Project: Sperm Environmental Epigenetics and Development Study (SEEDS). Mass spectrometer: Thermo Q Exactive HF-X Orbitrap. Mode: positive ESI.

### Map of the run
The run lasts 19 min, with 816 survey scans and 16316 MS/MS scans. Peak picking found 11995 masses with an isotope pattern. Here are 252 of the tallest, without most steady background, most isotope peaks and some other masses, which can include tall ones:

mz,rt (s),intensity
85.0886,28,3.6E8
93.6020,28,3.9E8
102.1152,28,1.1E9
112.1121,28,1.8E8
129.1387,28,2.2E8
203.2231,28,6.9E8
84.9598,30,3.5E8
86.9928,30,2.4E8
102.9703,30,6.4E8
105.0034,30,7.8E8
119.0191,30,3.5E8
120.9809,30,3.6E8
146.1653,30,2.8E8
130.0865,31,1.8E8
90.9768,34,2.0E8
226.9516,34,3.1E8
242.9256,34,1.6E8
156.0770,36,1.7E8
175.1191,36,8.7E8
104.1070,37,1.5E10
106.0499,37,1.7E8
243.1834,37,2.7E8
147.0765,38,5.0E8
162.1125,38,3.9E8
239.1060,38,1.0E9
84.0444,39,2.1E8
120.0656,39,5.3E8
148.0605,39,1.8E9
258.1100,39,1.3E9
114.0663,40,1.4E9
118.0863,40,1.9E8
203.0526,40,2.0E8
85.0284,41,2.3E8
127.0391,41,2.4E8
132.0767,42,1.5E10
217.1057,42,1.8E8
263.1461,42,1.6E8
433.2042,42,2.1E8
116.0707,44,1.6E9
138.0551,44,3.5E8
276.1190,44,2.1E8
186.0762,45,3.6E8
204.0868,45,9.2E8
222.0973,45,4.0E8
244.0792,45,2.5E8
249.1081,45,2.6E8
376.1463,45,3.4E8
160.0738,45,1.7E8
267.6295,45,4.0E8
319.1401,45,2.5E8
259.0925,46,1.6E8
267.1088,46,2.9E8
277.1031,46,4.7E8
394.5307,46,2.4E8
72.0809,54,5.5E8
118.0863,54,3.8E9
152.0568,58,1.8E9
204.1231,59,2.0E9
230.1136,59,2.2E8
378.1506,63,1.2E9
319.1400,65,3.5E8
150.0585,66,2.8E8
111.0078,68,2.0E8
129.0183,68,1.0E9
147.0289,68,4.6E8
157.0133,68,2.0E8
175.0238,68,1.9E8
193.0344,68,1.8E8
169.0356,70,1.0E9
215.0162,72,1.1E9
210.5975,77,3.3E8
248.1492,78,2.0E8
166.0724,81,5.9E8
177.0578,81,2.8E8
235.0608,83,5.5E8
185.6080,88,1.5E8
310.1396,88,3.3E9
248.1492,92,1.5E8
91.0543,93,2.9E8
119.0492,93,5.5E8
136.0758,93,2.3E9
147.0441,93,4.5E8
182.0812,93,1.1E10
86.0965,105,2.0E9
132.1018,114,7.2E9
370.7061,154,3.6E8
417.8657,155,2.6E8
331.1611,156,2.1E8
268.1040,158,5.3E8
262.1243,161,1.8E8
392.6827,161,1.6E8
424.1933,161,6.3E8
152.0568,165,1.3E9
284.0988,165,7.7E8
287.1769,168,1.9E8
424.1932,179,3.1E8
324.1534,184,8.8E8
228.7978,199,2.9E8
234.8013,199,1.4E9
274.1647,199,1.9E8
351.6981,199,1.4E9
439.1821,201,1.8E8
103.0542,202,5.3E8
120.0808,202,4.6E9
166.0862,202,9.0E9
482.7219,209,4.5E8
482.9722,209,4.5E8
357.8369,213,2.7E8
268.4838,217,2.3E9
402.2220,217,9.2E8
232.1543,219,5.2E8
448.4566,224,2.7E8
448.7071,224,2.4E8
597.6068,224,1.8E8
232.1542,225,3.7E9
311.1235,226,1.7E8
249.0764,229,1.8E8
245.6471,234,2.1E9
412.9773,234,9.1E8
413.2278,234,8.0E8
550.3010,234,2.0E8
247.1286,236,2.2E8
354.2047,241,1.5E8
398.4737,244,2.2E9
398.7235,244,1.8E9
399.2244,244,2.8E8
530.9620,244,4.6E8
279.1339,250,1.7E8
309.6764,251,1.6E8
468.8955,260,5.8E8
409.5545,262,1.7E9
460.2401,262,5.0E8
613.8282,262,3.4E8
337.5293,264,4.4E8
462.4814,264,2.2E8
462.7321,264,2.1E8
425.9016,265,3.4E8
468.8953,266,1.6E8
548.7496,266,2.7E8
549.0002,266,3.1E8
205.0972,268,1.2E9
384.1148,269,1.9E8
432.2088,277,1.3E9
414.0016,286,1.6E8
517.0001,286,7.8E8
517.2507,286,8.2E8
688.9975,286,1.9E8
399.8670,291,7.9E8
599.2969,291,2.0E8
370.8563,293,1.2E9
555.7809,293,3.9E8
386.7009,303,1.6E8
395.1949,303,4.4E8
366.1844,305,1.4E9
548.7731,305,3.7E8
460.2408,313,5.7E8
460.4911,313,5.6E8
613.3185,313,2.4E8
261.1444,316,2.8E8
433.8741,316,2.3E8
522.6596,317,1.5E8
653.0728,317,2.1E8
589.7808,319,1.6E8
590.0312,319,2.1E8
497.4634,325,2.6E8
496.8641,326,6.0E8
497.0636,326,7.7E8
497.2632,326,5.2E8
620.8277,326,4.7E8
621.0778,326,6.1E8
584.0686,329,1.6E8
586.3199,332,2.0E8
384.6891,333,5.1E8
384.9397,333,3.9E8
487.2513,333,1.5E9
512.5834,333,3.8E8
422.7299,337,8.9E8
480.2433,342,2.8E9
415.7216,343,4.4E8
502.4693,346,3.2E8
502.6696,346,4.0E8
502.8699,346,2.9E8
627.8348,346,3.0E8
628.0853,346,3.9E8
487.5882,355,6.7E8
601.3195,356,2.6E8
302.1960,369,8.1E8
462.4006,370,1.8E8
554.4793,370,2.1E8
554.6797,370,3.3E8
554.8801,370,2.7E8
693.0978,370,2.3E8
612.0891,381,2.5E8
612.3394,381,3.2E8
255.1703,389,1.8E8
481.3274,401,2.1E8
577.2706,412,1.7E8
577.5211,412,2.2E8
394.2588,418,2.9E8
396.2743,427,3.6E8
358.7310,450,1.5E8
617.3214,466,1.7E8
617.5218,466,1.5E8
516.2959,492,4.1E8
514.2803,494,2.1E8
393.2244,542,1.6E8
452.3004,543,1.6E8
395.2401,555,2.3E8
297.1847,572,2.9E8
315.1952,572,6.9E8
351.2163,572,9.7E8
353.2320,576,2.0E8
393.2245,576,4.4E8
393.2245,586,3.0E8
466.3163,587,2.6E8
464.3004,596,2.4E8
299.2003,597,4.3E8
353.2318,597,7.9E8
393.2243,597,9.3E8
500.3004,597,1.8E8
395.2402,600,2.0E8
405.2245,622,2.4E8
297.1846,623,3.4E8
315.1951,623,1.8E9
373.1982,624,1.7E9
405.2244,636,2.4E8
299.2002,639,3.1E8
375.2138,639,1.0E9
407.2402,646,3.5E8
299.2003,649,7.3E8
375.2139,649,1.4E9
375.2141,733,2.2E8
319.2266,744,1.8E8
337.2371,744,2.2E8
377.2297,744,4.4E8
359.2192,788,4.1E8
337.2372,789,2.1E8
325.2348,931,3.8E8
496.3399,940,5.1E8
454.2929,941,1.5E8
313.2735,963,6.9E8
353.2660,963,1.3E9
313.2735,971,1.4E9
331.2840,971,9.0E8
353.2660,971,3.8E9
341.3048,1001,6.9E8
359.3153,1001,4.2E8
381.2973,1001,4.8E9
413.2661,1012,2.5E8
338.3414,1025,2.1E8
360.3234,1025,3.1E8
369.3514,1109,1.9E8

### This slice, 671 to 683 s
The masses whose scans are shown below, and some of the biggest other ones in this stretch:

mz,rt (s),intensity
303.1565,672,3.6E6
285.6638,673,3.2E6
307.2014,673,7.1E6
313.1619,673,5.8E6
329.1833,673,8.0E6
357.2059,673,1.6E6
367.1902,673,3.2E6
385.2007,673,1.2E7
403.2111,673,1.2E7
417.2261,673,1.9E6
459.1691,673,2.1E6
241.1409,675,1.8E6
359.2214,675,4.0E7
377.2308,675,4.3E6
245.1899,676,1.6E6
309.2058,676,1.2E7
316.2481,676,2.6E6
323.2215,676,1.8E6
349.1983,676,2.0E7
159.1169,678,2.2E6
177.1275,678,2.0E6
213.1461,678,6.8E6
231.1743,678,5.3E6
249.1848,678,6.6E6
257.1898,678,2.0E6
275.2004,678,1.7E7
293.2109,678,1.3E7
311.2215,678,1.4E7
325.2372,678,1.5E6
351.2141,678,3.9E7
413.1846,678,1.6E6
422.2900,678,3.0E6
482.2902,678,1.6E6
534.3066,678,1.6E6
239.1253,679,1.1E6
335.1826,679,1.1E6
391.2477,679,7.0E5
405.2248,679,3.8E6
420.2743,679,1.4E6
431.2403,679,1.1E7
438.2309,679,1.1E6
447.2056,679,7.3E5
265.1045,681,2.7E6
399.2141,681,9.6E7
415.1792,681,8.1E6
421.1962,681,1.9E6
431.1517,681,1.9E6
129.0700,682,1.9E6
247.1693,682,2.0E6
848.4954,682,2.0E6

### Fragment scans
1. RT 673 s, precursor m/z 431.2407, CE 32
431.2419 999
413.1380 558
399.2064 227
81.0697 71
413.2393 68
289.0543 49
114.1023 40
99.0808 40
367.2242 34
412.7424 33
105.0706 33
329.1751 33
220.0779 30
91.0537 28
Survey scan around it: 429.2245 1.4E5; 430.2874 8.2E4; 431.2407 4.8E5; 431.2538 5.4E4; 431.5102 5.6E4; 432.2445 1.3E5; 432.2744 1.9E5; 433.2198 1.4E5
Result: Best ion formula, uncertain: C23H36NaO6+. This ion alone may not settle the call.

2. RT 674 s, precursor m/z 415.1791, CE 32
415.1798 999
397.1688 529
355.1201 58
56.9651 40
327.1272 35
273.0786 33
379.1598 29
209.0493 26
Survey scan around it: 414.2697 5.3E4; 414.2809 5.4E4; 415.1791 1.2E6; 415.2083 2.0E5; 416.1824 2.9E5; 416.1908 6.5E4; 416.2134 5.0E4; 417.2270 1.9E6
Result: Reads as metal adduct ion.

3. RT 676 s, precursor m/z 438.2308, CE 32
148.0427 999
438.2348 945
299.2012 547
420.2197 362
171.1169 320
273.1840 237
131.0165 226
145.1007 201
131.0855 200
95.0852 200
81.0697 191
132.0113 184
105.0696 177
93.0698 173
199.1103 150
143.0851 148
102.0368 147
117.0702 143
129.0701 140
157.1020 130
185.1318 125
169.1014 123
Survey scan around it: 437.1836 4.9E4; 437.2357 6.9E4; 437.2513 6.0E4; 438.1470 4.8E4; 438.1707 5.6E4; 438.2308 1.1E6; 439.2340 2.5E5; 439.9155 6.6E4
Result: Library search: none. No confident formula. Losses from the precursor: H2O to 420.2197. Small ions: 171.1169 C13H15+, 169.1014 C13H13+, 145.1007 C11H13+, 143.0851 C11H11+, 131.0855 C10H11+, 129.0701 C10H9+, 117.0702 C9H9+, 105.0696 C8H9+, 95.0852 C7H11+, 93.0698 C7H9+, 81.0697 C6H9+.

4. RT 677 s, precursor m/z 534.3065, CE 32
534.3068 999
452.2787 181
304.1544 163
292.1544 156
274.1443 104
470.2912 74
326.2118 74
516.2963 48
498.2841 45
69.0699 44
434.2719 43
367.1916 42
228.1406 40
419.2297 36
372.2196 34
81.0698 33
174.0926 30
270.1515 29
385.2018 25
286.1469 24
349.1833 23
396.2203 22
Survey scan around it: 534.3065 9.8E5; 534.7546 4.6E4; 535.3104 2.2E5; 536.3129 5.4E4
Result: Best ion formula, uncertain: C29H44NO8+.
Peak assignments:
- 534.3068: C29H44NO8+ (precursor)
- 516.2963: C29H42NO7+
- 498.2841: C29H40NO6+
- 470.2912: C28H40NO5+
- 452.2787: C28H38NO4+
- 419.2297: C23H33NO6+•
- 385.2018: C23H29O5+
- 326.2118: C21H28NO2+
- 304.1544: C17H22NO4+
- 292.1544: C16H22NO4+
- 274.1443: C16H20NO3+
- 81.0698: C6H9+
- 69.0699: C5H9+

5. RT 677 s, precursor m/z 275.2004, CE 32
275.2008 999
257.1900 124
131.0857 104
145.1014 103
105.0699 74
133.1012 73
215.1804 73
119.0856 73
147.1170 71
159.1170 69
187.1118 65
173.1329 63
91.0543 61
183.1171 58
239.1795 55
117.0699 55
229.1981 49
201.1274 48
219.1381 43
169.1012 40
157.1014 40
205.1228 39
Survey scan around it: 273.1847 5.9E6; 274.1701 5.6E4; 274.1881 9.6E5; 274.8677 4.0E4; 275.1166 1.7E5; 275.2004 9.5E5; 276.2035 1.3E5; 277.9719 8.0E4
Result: Composition C18H27O2+; not identified further. May be an in-source fragment.
Peak assignments:
- 275.2008: C18H27O2+ (precursor)
- 257.1900: C18H25O+
- 239.1795: C18H23+
- 219.1381: C14H19O2+
- 215.1804: C16H23+
- 205.1228: C13H17O2+
- 201.1274: C14H17O+
- 187.1118: C13H15O+
- 173.1329: C13H17+
- 159.1170: C12H15+
- 157.1014: C12H13+
- 147.1170: C11H15+
- 145.1014: C11H13+
- 133.1012: C10H13+
- 131.0857: C10H11+
- 119.0856: C9H11+
- 117.0699: C9H9+
- 105.0699: C8H9+
- 91.0543: C7H7+

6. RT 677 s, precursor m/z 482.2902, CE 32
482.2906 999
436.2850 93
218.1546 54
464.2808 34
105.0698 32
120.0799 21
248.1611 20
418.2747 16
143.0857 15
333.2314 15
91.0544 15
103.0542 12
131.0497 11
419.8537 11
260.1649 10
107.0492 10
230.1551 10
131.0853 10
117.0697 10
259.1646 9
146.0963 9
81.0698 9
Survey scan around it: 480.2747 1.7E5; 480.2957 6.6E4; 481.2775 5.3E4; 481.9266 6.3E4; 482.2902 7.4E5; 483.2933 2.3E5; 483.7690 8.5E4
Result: Composition C29H40NO5+; not identified further.
Peak assignments:
- 482.2906: C29H40NO5+ (precursor)
- 464.2808: C29H38NO4+
- 436.2850: C28H38NO3+
- 418.2747: C28H36NO2+
- 333.2314: C20H31NO3+•
- 260.1649: C16H22NO2+
- 230.1551: C15H20NO+
- 218.1546: C14H20NO+
- 146.0963: C10H12N+
- 143.0857: C11H11+
- 131.0853: C10H11+
- 131.0497: C9H7O+
- 120.0799: C8H10N+
- 117.0697: C9H9+
- 107.0492: C7H7O+
- 105.0698: C8H9+
- 103.0542: C8H7+
- 91.0544: C7H7+
- 81.0698: C6H9+

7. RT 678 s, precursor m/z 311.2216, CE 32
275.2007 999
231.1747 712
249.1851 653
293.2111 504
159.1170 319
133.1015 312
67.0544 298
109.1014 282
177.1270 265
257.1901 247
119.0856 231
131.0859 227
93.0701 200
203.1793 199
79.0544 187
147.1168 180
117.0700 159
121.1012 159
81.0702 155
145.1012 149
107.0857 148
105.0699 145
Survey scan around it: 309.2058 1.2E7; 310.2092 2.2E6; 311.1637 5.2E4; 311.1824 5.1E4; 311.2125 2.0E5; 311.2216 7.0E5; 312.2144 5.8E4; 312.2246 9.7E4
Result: Composition C18H31O4+; not identified further.
Peak assignments:
- 293.2111: C18H29O3+
- 275.2007: C18H27O2+
- 257.1901: C18H25O+
- 249.1851: C16H25O2+
- 231.1747: C16H23O+
- 203.1793: C15H23+
- 177.1270: C12H17O+
- 159.1170: C12H15+
- 147.1168: C11H15+
- 145.1012: C11H13+
- 133.1015: C10H13+
- 131.0859: C10H11+
- 121.1012: C9H13+
- 119.0856: C9H11+
- 117.0700: C9H9+
- 109.1014: C8H13+
- 107.0857: C8H11+
- 105.0699: C8H9+
- 93.0701: C7H9+
- 81.0702: C6H9+
- 79.0544: C6H7+
- 67.0544: C5H7+

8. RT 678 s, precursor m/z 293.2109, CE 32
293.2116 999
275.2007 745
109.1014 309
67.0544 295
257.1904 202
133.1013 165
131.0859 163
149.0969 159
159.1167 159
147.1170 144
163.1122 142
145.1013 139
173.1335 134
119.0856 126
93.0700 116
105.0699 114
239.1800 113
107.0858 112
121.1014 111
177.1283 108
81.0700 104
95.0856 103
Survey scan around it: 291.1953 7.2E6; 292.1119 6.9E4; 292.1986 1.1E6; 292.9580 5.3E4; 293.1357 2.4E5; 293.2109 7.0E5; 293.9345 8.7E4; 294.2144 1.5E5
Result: Composition C18H29O3+; not identified further.
Peak assignments:
- 293.2116: C18H29O3+ (precursor)
- 275.2007: C18H27O2+
- 257.1904: C18H25O+
- 239.1800: C18H23+
- 177.1283: C12H17O+
- 173.1335: C13H17+
- 163.1122: C11H15O+
- 159.1167: C12H15+
- 149.0969: C10H13O+
- 147.1170: C11H15+
- 145.1013: C11H13+
- 133.1013: C10H13+
- 131.0859: C10H11+
- 121.1014: C9H13+
- 119.0856: C9H11+
- 109.1014: C8H13+
- 107.0858: C8H11+
- 105.0699: C8H9+
- 95.0856: C7H11+
- 93.0700: C7H9+
- 81.0700: C6H9+
- 67.0544: C5H7+

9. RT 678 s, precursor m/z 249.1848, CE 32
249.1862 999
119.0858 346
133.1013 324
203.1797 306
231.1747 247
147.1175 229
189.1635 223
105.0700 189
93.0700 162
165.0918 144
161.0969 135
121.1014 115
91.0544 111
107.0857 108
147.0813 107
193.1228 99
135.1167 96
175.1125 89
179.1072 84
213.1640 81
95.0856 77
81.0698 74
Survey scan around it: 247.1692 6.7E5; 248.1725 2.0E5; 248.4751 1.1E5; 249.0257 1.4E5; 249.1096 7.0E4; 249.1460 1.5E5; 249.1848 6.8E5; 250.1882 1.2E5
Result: Composition C16H25O2+; not identified further. May be an in-source fragment.
Peak assignments:
- 249.1862: C16H25O2+ (precursor)
- 231.1747: C16H23O+
- 213.1640: C16H21+
- 203.1797: C15H23+
- 193.1228: C12H17O2+
- 189.1635: C14H21+
- 179.1072: C11H15O2+
- 175.1125: C12H15O+
- 165.0918: C10H13O2+
- 161.0969: C11H13O+
- 147.1175: C11H15+
- 147.0813: C10H11O+
- 135.1167: C10H15+
- 133.1013: C10H13+
- 121.1014: C9H13+
- 119.0858: C9H11+
- 107.0857: C8H11+
- 105.0700: C8H9+
- 95.0856: C7H11+
- 93.0700: C7H9+
- 91.0544: C7H7+
- 81.0698: C6H9+

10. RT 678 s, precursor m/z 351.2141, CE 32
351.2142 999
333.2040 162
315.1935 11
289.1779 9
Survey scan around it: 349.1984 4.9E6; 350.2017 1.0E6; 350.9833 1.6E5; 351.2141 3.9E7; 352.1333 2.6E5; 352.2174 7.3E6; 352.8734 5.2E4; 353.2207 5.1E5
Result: Composition C18H32NaO5+; not identified further.
Peak assignments:
- 351.2142: C18H32NaO5+ (precursor)
- 333.2040: C18H30NaO4+
- 289.1779: C16H26NaO3+

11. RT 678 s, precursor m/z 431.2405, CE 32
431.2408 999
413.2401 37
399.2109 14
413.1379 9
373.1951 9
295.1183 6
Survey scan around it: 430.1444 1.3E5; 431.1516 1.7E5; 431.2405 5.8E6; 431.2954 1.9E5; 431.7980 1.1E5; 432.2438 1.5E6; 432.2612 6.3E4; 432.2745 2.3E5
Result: Best ion formula, uncertain: C23H36NaO6+. This ion alone may not settle the call.

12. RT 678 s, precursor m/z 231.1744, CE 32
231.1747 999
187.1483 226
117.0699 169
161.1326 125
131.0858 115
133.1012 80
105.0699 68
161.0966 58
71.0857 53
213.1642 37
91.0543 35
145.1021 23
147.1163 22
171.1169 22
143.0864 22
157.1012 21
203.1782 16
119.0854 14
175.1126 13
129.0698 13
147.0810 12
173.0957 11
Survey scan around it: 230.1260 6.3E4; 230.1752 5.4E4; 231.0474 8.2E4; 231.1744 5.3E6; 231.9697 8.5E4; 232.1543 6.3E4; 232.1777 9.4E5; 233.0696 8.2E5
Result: Composition C16H23O+; not identified further.
Peak assignments:
- 231.1747: C16H23O+ (precursor)
- 213.1642: C16H21+
- 187.1483: C14H19+
- 175.1126: C12H15O+
- 173.0957: C12H13O+
- 171.1169: C13H15+
- 161.1326: C12H17+
- 161.0966: C11H13O+
- 157.1012: C12H13+
- 147.1163: C11H15+
- 147.0810: C10H11O+
- 145.1021: C11H13+
- 143.0864: C11H11+
- 133.1012: C10H13+
- 131.0858: C10H11+
- 129.0698: C10H9+
- 119.0854: C9H11+
- 117.0699: C9H9+
- 105.0699: C8H9+
- 91.0543: C7H7+
- 71.0857: C5H11+

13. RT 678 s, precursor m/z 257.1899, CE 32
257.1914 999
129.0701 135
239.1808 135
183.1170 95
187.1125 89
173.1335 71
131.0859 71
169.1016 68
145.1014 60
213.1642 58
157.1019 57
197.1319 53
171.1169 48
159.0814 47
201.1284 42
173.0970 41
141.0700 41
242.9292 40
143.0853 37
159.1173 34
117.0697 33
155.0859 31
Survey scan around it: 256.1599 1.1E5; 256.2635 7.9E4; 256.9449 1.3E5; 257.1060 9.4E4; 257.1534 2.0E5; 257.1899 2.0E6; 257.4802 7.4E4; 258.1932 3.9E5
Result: Composition C18H25O+; not identified further.
Peak assignments:
- 257.1914: C18H25O+ (precursor)
- 213.1642: C16H21+
- 201.1284: C14H17O+
- 197.1319: C15H17+
- 187.1125: C13H15O+
- 183.1170: C14H15+
- 173.1335: C13H17+
- 173.0970: C12H13O+
- 171.1169: C13H15+
- 169.1016: C13H13+
- 159.1173: C12H15+
- 159.0814: C11H11O+
- 157.1019: C12H13+
- 155.0859: C12H11+
- 145.1014: C11H13+
- 143.0853: C11H11+
- 141.0700: C11H9+
- 131.0859: C10H11+
- 129.0701: C10H9+
- 117.0697: C9H9+

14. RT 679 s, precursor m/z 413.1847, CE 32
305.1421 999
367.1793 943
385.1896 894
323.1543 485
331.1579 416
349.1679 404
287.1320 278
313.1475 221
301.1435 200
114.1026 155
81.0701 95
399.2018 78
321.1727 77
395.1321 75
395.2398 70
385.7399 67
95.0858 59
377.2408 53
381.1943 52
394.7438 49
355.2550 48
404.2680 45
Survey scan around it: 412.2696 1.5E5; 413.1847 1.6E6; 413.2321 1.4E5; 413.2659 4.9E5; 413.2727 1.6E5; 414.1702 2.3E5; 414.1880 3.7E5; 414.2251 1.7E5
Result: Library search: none. Formula candidates: C18H29N4O5S+ 0.12; C20H30ClN2O5+ 0.12. Losses from the precursor: CO to 385.1896, CH2O2 to 367.1793, CH2O2 + H2O to 349.1679. Small ions: 114.1026 C5H12N3+, 95.0858 C7H11+, 81.0701 C6H9+.

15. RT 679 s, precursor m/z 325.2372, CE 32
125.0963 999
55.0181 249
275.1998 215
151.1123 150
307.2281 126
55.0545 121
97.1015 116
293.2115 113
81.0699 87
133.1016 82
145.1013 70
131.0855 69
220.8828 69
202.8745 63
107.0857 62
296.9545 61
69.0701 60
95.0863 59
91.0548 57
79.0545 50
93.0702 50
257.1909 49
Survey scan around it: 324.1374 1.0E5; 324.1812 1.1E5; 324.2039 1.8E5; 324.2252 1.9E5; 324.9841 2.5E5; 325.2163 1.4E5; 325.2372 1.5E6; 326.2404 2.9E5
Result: Tentatively the lipid FA 18:3;O2 methyl ester (C19H32O4, [M+H]+).
Peak assignments:
- 307.2281: C19H31O3+
- 293.2115: C18H29O3+
- 275.1998: C18H27O2+
- 257.1909: C18H25O+
- 151.1123: C10H15O+
- 145.1013: C11H13+
- 133.1016: C10H13+
- 131.0855: C10H11+
- 125.0963: C8H13O+
- 107.0857: C8H11+
- 97.1015: C7H13+
- 95.0863: C7H11+
- 93.0702: C7H9+
- 91.0548: C7H7+
- 81.0699: C6H9+
- 79.0545: C6H7+
- 69.0701: C5H9+
- 55.0545: C4H7+
- 55.0181: C3H3O+

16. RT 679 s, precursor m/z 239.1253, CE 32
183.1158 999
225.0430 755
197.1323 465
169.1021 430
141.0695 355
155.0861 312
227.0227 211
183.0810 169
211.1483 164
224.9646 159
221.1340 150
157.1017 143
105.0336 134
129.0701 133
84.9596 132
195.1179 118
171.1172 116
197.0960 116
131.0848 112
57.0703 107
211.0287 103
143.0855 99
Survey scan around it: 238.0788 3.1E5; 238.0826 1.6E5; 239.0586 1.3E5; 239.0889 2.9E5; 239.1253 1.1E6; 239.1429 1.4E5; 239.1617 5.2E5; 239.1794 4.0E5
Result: Reads as siloxane background ion. This scan alone may not settle the call. The spectrum may be mixed.

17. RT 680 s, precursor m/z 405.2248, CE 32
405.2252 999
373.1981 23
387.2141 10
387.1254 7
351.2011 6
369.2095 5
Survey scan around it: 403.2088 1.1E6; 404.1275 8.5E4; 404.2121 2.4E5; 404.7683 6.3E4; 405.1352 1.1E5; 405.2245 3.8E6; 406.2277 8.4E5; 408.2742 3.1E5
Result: Best ion formula, uncertain: C21H34NaO6+.
Peak assignments:
- 405.2252: C21H34NaO6+ (precursor)
- 387.2141: C21H32NaO5+
- 373.1981: C20H30NaO5+

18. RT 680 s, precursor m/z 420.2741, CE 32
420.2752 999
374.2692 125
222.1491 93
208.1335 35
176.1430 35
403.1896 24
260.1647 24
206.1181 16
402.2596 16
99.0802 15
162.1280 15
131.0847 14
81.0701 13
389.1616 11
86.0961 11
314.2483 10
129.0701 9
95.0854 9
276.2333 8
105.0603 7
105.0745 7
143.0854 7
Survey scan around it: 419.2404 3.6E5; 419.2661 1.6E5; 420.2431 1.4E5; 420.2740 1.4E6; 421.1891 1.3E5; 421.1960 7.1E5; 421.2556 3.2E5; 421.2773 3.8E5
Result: C24H38NO5+; most likely C24H37NO5 as [M+H]+. No structure assigned.
Peak assignments:
- 420.2752: C24H38NO5+ (precursor)
- 374.2692: C23H36NO3+
- 314.2483: C21H32NO+
- 276.2333: C18H30NO+
- 260.1647: C16H22NO2+
- 222.1491: C13H20NO2+
- 208.1335: C12H18NO2+
- 206.1181: C12H16NO2+
- 176.1430: C12H18N+
- 162.1280: C11H16N+
- 143.0854: C11H11+
- 131.0847: C10H11+
- 129.0701: C10H9+
- 99.0802: C6H11O+
- 95.0854: C7H11+
- 86.0961: C5H12N+
- 81.0701: C6H9+

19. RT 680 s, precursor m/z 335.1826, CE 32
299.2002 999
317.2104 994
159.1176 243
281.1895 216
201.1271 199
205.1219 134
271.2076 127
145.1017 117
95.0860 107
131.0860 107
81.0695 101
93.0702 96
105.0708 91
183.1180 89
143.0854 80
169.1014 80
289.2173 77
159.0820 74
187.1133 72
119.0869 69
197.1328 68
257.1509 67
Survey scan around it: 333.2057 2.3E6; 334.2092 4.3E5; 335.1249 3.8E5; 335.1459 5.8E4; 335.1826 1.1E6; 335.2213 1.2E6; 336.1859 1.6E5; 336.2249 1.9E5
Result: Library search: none. No confident formula. Small ions: 169.1014 C13H13+, 145.1017 C11H13+, 143.0854 C11H11+, 131.0860 C10H11+, 95.0860 C7H11+, 93.0702 C7H9+, 81.0695 C6H9+. The spectrum may be mixed.

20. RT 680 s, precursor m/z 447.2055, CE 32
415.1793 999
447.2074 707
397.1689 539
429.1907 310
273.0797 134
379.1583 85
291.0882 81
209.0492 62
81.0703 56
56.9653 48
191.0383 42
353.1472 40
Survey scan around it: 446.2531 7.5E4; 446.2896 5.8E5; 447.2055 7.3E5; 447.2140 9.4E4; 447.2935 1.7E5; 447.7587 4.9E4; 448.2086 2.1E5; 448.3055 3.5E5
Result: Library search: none. No confident formula. Losses from the precursor: CH4O to 415.1793. Small ions: 81.0703 C6H9+.

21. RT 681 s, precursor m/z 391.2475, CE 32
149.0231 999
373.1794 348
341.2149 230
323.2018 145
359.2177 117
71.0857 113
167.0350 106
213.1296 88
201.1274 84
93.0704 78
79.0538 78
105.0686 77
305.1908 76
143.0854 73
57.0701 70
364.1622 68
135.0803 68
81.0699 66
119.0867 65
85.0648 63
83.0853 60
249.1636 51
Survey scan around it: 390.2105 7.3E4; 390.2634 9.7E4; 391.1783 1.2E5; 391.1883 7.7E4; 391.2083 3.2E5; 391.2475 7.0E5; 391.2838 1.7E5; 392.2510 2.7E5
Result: Composition C23H35O5+; not identified further.
Peak assignments:
- 323.2018: C22H27O2+
- 305.1908: C22H25O+
- 201.1274: C14H17O+
- 167.0350: C8H7O4+
- 149.0231: C8H5O3+
- 143.0854: C11H11+
- 135.0803: C9H11O+
- 93.0704: C7H9+
- 85.0648: C5H9O+
- 83.0853: C6H11+
- 81.0699: C6H9+
- 79.0538: C6H7+
- 71.0857: C5H11+
- 57.0701: C4H9+

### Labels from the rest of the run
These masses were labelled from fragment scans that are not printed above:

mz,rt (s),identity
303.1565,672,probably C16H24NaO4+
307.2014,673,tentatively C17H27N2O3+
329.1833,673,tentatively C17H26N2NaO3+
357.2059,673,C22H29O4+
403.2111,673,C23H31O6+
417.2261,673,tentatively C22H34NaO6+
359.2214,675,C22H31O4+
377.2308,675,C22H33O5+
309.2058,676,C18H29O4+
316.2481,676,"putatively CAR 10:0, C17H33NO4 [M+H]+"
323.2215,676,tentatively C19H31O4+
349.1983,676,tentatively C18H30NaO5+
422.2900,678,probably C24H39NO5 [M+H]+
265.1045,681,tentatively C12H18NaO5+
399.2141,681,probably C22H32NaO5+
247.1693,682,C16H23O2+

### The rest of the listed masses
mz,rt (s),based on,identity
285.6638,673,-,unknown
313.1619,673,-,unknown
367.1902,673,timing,probably [M+H-2H2O]+ of the molecule that gives 403.2111 (C23H30O6)
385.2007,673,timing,probably [M+H-H2O]+ of the molecule that gives 403.2111 (C23H30O6)
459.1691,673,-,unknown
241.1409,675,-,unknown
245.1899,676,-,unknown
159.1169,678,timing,probably an in-source fragment of the molecule that gives 257.1898 (C18H25O+)
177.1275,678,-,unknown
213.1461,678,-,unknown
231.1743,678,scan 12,C16H23O+
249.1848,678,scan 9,C16H25O2+
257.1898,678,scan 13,C18H25O+
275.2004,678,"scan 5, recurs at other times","C18H27O2+ (perhaps background, or a peak's tail)"
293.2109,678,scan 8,C18H29O3+
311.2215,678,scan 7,C18H31O4+
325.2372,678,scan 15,"tentatively FA 18:3;O2 methyl ester, C19H32O4 [M+H]+"
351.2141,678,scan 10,C18H32NaO5+
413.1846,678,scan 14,unknown
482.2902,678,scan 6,C29H40NO5+
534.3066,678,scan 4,tentatively C29H44NO8+
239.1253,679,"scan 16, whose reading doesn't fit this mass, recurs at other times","unknown (perhaps background, or a peak's tail)"
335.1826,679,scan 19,unknown
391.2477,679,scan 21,C23H35O5+
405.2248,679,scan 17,tentatively C21H34NaO6+
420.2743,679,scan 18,probably C24H37NO5 [M+H]+
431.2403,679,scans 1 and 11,tentatively C23H36NaO6+
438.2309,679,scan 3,unknown
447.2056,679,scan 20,unknown
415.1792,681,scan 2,probably a metal adduct ion
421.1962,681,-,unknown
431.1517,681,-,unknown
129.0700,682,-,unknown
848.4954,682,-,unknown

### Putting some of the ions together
- At 673 s, 3 masses probably come from one molecule, C23H30O6: 403.2111 [M+H]+, 385.2007 [M+H-H2O]+ and 367.1902 [M+H-2H2O]+.